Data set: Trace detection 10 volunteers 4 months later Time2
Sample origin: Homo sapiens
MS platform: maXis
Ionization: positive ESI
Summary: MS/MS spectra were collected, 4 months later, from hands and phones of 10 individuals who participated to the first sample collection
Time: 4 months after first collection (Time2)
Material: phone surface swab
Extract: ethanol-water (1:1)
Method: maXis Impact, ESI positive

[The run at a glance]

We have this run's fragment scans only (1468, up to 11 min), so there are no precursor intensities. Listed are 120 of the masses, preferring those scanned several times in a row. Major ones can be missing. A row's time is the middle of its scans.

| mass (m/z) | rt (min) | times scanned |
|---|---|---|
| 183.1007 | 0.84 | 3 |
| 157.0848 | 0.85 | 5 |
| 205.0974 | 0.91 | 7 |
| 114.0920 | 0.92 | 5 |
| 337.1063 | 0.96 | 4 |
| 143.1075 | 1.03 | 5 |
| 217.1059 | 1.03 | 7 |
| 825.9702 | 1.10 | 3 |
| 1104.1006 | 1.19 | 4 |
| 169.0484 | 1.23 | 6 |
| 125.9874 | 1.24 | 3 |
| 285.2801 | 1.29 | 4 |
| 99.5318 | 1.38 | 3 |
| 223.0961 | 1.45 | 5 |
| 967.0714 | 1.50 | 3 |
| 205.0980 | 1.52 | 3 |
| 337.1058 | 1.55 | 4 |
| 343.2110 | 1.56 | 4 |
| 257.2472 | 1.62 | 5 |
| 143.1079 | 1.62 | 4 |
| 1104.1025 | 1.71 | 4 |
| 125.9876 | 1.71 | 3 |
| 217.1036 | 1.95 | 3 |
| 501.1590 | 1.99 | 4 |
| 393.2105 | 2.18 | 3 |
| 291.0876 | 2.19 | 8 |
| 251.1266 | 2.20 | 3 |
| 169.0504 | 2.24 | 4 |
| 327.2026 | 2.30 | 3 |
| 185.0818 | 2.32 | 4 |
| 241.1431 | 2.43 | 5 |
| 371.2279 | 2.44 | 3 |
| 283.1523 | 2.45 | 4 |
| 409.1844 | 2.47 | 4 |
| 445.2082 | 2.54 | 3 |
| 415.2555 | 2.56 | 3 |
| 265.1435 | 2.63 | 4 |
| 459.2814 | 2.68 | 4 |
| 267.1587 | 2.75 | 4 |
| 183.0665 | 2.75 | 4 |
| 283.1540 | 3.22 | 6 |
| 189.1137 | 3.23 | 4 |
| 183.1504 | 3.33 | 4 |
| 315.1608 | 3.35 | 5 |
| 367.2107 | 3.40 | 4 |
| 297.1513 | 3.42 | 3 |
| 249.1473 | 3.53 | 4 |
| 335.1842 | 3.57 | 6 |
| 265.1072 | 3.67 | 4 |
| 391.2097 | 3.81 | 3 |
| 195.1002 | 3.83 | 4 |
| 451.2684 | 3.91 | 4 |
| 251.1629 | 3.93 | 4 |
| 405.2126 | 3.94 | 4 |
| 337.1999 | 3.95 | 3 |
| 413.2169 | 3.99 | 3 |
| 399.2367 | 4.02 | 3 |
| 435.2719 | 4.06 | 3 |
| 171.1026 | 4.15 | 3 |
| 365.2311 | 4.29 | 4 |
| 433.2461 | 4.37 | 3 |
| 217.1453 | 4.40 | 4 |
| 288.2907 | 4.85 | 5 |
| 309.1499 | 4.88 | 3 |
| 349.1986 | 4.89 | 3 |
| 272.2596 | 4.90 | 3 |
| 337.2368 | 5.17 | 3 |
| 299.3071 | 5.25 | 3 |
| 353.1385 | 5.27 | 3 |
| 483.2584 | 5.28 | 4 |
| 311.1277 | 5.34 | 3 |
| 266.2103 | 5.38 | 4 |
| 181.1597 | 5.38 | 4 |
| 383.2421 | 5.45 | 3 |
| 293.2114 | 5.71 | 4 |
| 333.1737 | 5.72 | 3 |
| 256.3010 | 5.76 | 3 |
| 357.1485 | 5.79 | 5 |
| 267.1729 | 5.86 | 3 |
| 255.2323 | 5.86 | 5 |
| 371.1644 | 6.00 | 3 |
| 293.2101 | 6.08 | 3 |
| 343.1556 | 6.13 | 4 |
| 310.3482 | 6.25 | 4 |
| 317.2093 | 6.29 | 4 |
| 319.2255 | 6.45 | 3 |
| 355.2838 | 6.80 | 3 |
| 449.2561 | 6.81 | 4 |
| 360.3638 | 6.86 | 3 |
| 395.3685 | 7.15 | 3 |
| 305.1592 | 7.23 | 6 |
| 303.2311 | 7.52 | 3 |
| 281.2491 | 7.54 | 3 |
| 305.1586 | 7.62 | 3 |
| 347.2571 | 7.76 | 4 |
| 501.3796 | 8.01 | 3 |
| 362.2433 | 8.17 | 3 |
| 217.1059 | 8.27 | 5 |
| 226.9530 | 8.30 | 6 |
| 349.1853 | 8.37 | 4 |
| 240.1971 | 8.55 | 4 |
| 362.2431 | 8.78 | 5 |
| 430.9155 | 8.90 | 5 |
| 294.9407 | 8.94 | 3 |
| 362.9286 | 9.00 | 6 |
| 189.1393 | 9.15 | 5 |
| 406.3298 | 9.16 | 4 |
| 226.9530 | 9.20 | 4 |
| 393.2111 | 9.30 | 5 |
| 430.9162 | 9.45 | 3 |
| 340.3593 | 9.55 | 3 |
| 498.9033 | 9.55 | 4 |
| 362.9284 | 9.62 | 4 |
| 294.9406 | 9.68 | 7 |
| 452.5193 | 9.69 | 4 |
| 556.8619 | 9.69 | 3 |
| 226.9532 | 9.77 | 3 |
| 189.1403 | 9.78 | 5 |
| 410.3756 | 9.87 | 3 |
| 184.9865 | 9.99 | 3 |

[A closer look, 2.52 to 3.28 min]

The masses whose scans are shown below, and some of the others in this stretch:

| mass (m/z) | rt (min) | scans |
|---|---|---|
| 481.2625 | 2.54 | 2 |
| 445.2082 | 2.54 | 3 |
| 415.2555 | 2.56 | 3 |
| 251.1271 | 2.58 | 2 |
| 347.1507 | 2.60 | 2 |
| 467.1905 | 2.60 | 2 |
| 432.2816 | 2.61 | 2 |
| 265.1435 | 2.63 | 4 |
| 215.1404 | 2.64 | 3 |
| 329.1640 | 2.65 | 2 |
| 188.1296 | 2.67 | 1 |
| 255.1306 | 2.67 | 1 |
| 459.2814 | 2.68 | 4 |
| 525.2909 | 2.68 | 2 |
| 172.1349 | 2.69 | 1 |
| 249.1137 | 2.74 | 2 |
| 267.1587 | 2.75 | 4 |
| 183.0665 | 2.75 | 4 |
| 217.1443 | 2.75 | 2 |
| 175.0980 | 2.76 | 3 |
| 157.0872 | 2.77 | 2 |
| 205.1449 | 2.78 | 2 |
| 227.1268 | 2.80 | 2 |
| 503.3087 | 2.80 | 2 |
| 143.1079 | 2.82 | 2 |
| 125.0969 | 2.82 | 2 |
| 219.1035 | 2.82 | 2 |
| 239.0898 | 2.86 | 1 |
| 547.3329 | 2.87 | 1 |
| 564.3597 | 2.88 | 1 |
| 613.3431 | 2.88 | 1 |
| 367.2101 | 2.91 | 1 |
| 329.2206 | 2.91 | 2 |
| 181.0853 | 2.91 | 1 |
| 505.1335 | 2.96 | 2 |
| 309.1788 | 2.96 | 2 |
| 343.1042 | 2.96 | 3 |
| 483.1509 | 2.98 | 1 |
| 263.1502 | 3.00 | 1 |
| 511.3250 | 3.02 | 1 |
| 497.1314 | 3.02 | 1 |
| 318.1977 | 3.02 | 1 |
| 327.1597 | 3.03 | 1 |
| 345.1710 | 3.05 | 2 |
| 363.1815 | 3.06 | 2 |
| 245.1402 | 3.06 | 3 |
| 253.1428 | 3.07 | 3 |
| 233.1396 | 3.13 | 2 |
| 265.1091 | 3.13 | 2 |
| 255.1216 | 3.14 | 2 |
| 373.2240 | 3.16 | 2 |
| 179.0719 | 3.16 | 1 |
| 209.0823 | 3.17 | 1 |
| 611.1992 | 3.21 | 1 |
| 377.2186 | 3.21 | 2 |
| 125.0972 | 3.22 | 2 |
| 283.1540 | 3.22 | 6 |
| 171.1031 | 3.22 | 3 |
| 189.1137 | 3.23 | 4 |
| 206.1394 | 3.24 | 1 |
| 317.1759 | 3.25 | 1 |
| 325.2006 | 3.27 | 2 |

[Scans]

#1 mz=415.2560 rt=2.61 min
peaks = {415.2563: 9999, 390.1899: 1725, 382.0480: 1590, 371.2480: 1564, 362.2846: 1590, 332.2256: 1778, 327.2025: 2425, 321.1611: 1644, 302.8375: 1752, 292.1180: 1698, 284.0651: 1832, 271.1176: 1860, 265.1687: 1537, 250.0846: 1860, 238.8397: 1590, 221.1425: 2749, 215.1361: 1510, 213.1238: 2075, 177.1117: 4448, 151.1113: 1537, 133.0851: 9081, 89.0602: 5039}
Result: Peaks explained: 177.1117 C8H17O4+, 133.0851 C6H13O3+, 89.0602 C4H9O2+. [M+H]+ of C18H38O10, probably Nonaethylene glycol, OCCOCCOCCOCCOCCOCCOCCOCCOCCO. Some main peaks are unassigned, so the spectrum may be mixed.

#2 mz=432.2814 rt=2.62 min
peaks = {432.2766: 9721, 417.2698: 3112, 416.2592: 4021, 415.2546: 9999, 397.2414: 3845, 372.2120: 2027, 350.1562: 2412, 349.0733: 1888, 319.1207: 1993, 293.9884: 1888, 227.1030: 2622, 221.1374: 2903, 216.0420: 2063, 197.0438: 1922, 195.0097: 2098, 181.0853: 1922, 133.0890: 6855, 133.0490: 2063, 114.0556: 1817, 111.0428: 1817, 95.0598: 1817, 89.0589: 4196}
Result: Comes out with scan 1, and together they fit one molecule, C18H38O10, as [M+H]+ there and [M+NH4]+ here. That would make the ion C18H42NO10+.

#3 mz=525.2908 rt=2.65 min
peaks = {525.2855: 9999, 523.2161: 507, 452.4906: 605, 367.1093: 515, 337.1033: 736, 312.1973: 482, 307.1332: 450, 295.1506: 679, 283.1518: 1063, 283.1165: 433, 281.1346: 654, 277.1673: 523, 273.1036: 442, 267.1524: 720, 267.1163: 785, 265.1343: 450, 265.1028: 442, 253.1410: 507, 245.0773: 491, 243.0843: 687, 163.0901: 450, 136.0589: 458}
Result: Tentative composition C22H46NaO12+. This ion alone may not settle the call.

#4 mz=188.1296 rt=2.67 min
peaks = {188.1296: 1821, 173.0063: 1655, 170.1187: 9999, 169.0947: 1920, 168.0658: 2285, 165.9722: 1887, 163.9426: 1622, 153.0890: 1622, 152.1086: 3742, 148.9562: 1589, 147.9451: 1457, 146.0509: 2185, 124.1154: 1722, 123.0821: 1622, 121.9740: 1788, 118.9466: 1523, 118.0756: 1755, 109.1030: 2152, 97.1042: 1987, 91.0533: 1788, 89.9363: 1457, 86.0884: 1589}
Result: Losses from the precursor: H2O to 170.1187, 2 H2O to 152.1086, CH2O2 + H2O to 124.1154. Fragments: 170.1187 C9H16NO2+, 152.1086 C9H14NO+. Likely formula C9H17NO3 ([M+H]+, ion C9H18NO3+). Some main peaks are unassigned, so the spectrum may be mixed.

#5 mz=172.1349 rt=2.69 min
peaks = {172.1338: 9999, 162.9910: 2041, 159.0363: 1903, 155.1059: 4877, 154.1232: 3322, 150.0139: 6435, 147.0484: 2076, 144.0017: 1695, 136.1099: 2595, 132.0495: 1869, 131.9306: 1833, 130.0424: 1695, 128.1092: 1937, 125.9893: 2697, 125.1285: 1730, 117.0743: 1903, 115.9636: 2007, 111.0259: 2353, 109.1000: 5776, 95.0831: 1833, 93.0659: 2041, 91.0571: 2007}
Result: Assigned product ions: 155.1059 C9H15O2+, 154.1232 C9H16NO+, 109.1000 C8H13+. Tentative composition C9H18NO2+. Some main peaks are unassigned, so the spectrum may be mixed.

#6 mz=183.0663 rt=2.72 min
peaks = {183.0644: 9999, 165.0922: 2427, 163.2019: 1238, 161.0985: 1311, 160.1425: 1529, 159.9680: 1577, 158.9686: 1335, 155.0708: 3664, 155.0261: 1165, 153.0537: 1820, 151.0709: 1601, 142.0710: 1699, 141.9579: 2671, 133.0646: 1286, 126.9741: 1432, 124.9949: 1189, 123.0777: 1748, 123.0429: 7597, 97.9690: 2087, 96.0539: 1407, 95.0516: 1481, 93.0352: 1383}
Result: Losses from the precursor: CO to 155.0708. Fragments: 155.0708 C8H11O3+, 123.0429 C7H7O2+. Tentative composition C9H11O4+.

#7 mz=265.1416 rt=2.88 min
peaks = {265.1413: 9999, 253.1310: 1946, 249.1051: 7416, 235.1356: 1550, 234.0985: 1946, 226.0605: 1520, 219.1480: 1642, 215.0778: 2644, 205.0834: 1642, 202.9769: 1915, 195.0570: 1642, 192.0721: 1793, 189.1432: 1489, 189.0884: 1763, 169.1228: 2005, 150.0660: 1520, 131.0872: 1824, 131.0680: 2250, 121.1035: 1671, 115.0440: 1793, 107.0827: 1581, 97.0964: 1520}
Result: Tentative composition C15H21O4+. This ion alone may not settle the call. Some main peaks are unassigned, so the spectrum may be mixed.

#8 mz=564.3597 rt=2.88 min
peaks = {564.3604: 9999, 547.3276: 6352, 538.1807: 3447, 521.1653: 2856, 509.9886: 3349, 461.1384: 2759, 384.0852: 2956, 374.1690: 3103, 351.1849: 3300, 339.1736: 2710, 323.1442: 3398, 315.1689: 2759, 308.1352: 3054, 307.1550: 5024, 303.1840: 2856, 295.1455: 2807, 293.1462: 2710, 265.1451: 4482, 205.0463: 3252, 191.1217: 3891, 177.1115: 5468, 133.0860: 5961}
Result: Tentative composition C24H54NO13+. A better scan would help confirm this.

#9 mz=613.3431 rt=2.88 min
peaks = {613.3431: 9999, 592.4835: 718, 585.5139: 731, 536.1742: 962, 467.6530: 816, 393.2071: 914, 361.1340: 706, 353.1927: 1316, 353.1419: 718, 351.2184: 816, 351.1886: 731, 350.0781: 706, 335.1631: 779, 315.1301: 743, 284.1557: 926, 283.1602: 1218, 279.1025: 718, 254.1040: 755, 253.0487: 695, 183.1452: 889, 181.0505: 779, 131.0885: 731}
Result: Tentative composition C26H54NaO14+. This ion alone may not settle the call.

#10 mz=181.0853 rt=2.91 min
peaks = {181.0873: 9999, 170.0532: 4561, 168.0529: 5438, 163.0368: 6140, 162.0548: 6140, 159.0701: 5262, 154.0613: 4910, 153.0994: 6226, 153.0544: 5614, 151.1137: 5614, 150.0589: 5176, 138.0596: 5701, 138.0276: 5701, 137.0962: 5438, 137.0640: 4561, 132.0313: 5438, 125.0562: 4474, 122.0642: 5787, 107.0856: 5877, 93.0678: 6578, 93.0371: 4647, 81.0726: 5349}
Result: Losses from the precursor: C2H4 to 153.0544, CO2 to 137.0962, C2H2O3 to 107.0856. Tentative composition C10H13O3+. A better scan would help confirm this.

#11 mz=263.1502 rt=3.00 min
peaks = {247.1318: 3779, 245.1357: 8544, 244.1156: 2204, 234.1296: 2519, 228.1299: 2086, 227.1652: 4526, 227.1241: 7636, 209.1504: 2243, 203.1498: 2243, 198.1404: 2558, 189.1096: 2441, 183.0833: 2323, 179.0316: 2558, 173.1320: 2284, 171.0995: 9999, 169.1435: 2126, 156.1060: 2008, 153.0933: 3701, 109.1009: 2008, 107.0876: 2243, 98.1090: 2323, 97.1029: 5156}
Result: Fragment formulas: 245.1357 C12H21O5+, 171.0995 C9H15O3+, 109.1009 C8H13+, 97.1029 C7H13+. Probably MG 9:1;O2, C12H22O6, as [M+H]+. Some main peaks are unassigned, so the spectrum may be mixed.

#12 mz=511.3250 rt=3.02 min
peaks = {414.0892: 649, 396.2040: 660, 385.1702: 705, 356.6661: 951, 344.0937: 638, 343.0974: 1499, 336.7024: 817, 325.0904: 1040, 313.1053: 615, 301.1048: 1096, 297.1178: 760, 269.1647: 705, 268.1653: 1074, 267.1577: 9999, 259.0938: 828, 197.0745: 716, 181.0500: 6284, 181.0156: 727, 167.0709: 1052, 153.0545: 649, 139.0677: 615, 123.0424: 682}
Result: Composition C26H48NaO8+; not identified further. A better scan would help confirm this. Estimated probability 0.91.

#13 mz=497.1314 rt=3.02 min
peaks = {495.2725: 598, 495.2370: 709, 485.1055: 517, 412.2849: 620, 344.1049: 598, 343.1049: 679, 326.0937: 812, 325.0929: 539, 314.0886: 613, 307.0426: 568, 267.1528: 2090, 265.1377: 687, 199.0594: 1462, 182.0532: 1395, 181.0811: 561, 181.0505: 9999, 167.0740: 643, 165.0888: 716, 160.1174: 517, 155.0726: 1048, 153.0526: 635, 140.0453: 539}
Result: Fragment formulas: 343.1049 C15H19O9+, 199.0594 C9H11O5+, 181.0505 C9H9O4+, 165.0888 C10H13O2+. Tentative composition C22H25O13+. Estimated probability 0.81.
Ranked candidates for C22H24O13 [M+H]+: 0.12 COc1cc(C(=O)OCC2OC(Oc3ccc(O)c(C(=O)O)c3)C(O)C(O)C2O)cc(OC)c1O; 0.09 COc1cc(C(=O)OCC2OC(Oc3cc(C(=O)O)ccc3O)C(O)C(O)C2O)cc(OC)c1O; 0.05 COc1cc(C(=O)OCC2OC(OC(=O)c3ccc(O)c(O)c3)C(O)C(O)C2O)cc(OC)c1O (in silico); 0.74 other

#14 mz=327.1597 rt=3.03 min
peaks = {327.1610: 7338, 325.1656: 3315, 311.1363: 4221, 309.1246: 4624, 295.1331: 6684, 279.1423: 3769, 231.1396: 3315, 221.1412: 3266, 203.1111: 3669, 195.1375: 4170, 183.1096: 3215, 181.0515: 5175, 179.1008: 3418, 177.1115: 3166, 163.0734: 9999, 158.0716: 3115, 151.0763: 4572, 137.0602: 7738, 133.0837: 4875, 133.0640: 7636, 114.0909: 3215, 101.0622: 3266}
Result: Losses from the precursor: CH4O to 295.1331. Tentative composition C20H23O4+. A better scan would help confirm this. Some main peaks are unassigned, so the spectrum may be mixed.

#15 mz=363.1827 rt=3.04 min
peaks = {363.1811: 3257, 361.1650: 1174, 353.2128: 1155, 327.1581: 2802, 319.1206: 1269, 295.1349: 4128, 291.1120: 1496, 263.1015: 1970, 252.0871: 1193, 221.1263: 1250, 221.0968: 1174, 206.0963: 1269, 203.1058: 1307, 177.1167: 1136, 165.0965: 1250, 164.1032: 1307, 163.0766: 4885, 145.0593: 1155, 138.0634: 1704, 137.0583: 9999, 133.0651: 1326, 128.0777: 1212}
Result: Assigned ions: 163.0766 C10H11O2+, 137.0583 C8H9O2+. Composition C20H27O6+; not identified further. Estimated probability 0.93.
Ranked candidates for C20H26O6 [M+H]+: 0.19 Secoisolariciresinol, COc1cc(CC(CO)C(CO)Cc2ccc(O)c(OC)c2)ccc1O; 0.11 Tetrahydrodehydrodiconiferyl alcohol, COc1cc(CC(CO)c2cc(CCCO)cc(OC)c2O)ccc1O; 0.06 COc1cc(CC(CO)C(CO)Cc2ccc(O)c(CO)c2)ccc1O; 0.64 other

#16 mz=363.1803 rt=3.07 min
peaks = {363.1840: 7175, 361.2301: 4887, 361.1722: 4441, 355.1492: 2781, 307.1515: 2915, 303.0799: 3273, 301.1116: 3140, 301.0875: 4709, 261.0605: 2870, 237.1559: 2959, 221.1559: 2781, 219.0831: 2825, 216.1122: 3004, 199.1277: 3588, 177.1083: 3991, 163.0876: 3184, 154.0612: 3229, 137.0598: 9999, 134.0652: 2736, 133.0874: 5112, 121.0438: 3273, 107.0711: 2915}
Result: Peaks explained: 307.1515 C17H23O5+, 137.0598 C8H9O2+, 133.0874 C6H13O3+, 107.0711 C4H11O3+. Tentative composition C20H27O6+.

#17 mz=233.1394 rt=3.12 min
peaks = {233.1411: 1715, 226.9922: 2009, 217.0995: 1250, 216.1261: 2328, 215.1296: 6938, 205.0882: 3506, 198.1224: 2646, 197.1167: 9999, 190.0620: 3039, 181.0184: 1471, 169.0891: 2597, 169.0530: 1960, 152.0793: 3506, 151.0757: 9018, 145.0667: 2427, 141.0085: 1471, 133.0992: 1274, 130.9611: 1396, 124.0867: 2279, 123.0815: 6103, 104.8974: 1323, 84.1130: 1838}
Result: Losses from the precursor: H2O to 215.1296. Tentative composition C11H21O5+. A better scan would help confirm this. Some main peaks are unassigned, so the spectrum may be mixed.

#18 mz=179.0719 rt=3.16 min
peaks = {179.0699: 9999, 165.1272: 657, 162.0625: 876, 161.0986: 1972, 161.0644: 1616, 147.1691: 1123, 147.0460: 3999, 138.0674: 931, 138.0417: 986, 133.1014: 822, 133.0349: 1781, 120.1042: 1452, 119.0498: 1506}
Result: Losses from the precursor: CH4O to 147.0460. Likely formula C10H10O3 ([M+H]+, ion C10H11O3+).

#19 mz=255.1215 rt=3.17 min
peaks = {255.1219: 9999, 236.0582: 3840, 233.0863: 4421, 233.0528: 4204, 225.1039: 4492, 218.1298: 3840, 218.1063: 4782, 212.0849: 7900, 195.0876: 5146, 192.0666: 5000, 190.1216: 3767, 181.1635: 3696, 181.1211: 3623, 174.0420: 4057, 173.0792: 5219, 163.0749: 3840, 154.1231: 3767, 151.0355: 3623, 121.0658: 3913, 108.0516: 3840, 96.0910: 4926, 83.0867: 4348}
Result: Losses from the precursor: C2H2O3 to 181.1211. Tentative composition C11H20NaO5+. This ion alone may not settle the call. Some main peaks are unassigned, so the spectrum may be mixed.

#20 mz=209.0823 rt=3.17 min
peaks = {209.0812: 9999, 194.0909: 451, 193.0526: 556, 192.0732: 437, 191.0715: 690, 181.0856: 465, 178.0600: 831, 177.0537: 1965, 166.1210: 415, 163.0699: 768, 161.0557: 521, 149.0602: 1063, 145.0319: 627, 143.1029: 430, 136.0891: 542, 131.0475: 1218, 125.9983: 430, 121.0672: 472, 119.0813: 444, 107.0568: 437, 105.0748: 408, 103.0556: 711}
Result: Losses from the precursor: H2O to 191.0715. Assigned product ions: 191.0715 C11H11O3+, 181.0856 C10H13O3+, 177.0537 C10H9O3+, 149.0602 C9H9O2+, 131.0475 C9H7O+, 103.0556 C8H7+. Composition C11H13O4+; not identified further.

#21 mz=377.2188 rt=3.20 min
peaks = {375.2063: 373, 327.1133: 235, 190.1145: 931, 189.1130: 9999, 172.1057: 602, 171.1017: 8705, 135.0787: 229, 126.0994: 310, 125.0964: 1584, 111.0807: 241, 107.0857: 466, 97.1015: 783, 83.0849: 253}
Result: Assigned ions: 189.1130 C9H17O4+, 171.1017 C9H15O3+, 125.0964 C8H13O+, 97.1015 C7H13+. Composition C18H33O8+; not identified further. Estimated probability 1.00.

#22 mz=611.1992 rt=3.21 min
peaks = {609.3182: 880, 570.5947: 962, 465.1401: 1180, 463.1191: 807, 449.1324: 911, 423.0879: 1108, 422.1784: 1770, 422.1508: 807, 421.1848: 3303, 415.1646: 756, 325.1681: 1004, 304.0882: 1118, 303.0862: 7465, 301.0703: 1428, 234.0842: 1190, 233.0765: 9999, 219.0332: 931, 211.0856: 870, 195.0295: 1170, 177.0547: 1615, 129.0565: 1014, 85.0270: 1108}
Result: Losses from the precursor: C6H10O4 to 465.1401. Fragments: 421.1848 C22H29O8+, 303.0862 C16H15O6+, 301.0703 C16H13O6+, 177.0547 C10H9O3+. Tentative composition C28H35O15+. Estimated probability 0.85.

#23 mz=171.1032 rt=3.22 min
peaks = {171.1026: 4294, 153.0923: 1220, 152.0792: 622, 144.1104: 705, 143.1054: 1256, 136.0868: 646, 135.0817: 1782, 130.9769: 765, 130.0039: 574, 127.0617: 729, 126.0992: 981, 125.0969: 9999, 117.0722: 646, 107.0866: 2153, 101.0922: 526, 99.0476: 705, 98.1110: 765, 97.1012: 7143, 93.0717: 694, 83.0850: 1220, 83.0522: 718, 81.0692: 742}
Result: Peaks explained: 135.0817 C9H11O+, 125.0969 C8H13O+, 107.0866 C8H11+, 97.1012 C7H13+. Composition C9H15O3+; not identified further. Estimated probability 0.98.
Ranked candidates for C9H14O3 [M+H]+: 0.05 3-butyl-3-methyloxolane-2,5-dione, CCCCC1(C)CC(=O)OC1=O; 0.05 3,3,4,4-tetramethyloxane-2,6-dione, CC1(C)CC(=O)OC(=O)C1(C)C; 0.03 3-methyl-3-propyloxane-2,6-dione, CCCC1(C)CCC(=O)OC1=O; 0.87 other

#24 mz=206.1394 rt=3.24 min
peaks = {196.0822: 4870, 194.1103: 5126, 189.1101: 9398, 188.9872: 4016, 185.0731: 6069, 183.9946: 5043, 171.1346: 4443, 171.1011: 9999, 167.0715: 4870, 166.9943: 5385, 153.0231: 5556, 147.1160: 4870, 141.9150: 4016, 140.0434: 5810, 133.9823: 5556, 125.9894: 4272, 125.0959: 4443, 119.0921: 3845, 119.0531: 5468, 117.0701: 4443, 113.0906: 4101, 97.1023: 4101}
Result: Assigned product ions: 189.1101 C9H17O4+, 171.1011 C9H15O3+. Tentative composition C9H20NO4+. Some main peaks are unassigned, so the spectrum may be mixed.

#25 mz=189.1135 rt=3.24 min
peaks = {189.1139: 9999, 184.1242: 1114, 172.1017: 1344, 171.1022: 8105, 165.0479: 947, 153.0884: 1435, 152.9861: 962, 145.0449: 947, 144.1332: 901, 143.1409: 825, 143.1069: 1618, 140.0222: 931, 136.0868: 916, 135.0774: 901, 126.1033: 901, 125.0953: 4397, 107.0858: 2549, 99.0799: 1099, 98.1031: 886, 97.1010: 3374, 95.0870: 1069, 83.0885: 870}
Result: Losses from the precursor: H2O to 171.1022. [M+H]+ of C9H16O4; best candidate, uncertain: Azelaic acid, O=C(O)CCCCCCCC(=O)O. Estimated probability 0.67. Likely class: Fatty Acyls.
Ranked candidates for C9H16O4 [M+H]+: 0.67 Azelaic acid, O=C(O)CCCCCCCC(=O)O; 0.33 other

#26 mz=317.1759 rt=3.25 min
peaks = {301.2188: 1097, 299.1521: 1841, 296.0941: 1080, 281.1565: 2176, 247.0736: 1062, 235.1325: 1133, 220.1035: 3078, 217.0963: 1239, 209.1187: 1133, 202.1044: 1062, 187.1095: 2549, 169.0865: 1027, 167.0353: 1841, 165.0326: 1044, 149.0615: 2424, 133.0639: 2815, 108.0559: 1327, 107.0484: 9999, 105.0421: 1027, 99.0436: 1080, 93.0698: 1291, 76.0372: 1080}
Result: Losses from the precursor: 2 H2O to 281.1565. Assigned product ions: 281.1565 C19H21O2+, 187.1095 C13H15O+, 167.0353 C8H7O4+, 133.0639 C9H9O+, 107.0484 C7H7O+, 93.0698 C7H9+. Tentative composition C19H25O4+. Estimated probability 0.76.

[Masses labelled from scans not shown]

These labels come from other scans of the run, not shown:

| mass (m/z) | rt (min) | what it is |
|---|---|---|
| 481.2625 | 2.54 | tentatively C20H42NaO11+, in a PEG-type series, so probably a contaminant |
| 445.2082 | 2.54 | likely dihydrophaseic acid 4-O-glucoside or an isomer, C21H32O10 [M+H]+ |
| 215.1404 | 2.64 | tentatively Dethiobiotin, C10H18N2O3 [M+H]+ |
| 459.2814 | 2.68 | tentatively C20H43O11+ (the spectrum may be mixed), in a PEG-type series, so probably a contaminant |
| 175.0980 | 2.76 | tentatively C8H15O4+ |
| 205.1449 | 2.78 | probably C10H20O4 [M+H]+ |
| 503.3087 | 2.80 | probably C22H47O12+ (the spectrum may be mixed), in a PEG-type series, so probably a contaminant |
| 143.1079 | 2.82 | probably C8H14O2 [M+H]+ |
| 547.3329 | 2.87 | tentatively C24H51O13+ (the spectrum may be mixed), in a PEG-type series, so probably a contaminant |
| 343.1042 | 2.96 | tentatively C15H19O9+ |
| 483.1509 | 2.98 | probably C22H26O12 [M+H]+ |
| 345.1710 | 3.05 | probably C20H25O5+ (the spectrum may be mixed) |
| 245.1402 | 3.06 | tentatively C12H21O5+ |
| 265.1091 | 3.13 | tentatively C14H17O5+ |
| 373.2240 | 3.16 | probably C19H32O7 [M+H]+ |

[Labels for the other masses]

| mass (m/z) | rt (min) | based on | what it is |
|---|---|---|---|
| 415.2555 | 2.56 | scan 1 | likely Nonaethylene glycol, C18H38O10 [M+H]+ (the spectrum may be mixed), usually a lab contaminant |
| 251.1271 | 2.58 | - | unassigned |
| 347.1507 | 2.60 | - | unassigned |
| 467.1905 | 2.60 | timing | probably [M+Na]+ of the molecule that gives 445.2082 (likely dihydrophaseic acid 4-O-glucoside or an isomer) |
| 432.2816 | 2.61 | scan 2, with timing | probably [M+NH4]+ of the molecule that gives 415.2555 (likely Nonaethylene glycol), usually a lab contaminant |
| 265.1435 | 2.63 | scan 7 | tentatively C15H21O4+ (the spectrum may be mixed) |
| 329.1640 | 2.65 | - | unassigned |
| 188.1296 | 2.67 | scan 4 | probably C9H17NO3 [M+H]+ (the spectrum may be mixed) |
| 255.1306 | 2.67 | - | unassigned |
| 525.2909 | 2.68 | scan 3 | tentatively C22H46NaO12+, in a PEG-type series, so probably a contaminant |
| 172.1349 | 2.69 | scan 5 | tentatively C9H18NO2+ (the spectrum may be mixed) |
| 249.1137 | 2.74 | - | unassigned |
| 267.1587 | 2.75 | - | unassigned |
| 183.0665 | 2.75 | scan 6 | tentatively C9H11O4+ |
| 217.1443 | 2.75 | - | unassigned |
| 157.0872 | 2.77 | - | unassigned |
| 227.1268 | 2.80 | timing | probably [M+Na]+ of the molecule that gives 205.1449 (C10H20O4) |
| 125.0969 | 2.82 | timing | probably [M+H-H2O]+ of the molecule that gives 143.1079 (C8H14O2) |
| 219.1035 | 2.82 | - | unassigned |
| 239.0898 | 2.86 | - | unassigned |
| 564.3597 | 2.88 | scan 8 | tentatively C24H54NO13+ |
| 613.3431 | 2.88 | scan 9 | tentatively C26H54NaO14+ |
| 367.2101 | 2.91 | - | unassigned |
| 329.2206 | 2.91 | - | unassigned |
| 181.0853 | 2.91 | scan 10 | tentatively C10H13O3+ |
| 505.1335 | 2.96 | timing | probably [M+Na]+ of the molecule that gives 483.1509 (C22H26O12) |
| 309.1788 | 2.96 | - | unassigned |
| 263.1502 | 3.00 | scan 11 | likely MG 9:1;O2, C12H22O6 [M+H]+ (the spectrum may be mixed) |
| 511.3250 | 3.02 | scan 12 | probably C26H48NaO8+ |
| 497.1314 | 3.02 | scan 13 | tentatively C22H25O13+ |
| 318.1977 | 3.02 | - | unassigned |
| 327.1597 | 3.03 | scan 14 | tentatively C20H23O4+ (the spectrum may be mixed) |
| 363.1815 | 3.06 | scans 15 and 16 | C20H27O6+ |
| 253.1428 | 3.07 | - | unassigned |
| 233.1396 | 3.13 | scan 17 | tentatively C11H21O5+ (the spectrum may be mixed) |
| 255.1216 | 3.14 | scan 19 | tentatively C11H20NaO5+ (the spectrum may be mixed) |
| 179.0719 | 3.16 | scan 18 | probably C10H10O3 [M+H]+ |
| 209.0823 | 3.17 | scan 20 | probably C11H13O4+ |
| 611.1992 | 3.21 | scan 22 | tentatively C28H35O15+ |
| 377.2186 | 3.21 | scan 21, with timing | probably [2M+H]+ of the molecule that gives 189.1137 (tentatively Azelaic acid) |
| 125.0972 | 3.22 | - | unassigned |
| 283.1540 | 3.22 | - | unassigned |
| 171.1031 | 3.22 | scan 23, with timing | probably [M+H-H2O]+ of the molecule that gives 189.1137 (tentatively Azelaic acid) |
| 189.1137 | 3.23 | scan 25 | tentatively Azelaic acid, C9H16O4 [M+H]+ |
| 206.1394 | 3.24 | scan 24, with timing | probably [M+NH4]+ of the molecule that gives 189.1137 (tentatively Azelaic acid) |
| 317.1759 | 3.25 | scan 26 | tentatively C19H25O4+ |
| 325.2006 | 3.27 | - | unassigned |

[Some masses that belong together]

- At 2.54 min, 2 masses probably come from one molecule, likely dihydrophaseic acid 4-O-glucoside or an isomer (C21H32O10): 445.2082 [M+H]+ and 467.1905 [M+Na]+.
- At 2.56 min, 2 masses probably come from one molecule, likely Nonaethylene glycol (C18H38O10), usually a lab contaminant: 415.2555 [M+H]+ and 432.2816 [M+NH4]+.
- At 2.78 min, 2 masses probably come from one molecule, C10H20O4: 205.1449 [M+H]+ and 227.1268 [M+Na]+.
- At 2.82 min, 2 masses probably come from one molecule, C8H14O2: 143.1079 [M+H]+ and 125.0969 [M+H-H2O]+.
- At 2.98 min, 2 masses probably come from one molecule, C22H26O12: 483.1509 [M+H]+ and 505.1335 [M+Na]+.
- At 3.23 min, 4 masses probably come from one molecule, tentatively Azelaic acid (C9H16O4): 189.1137 [M+H]+, 206.1394 [M+NH4]+, 171.1031 [M+H-H2O]+ and 377.2186 [2M+H]+.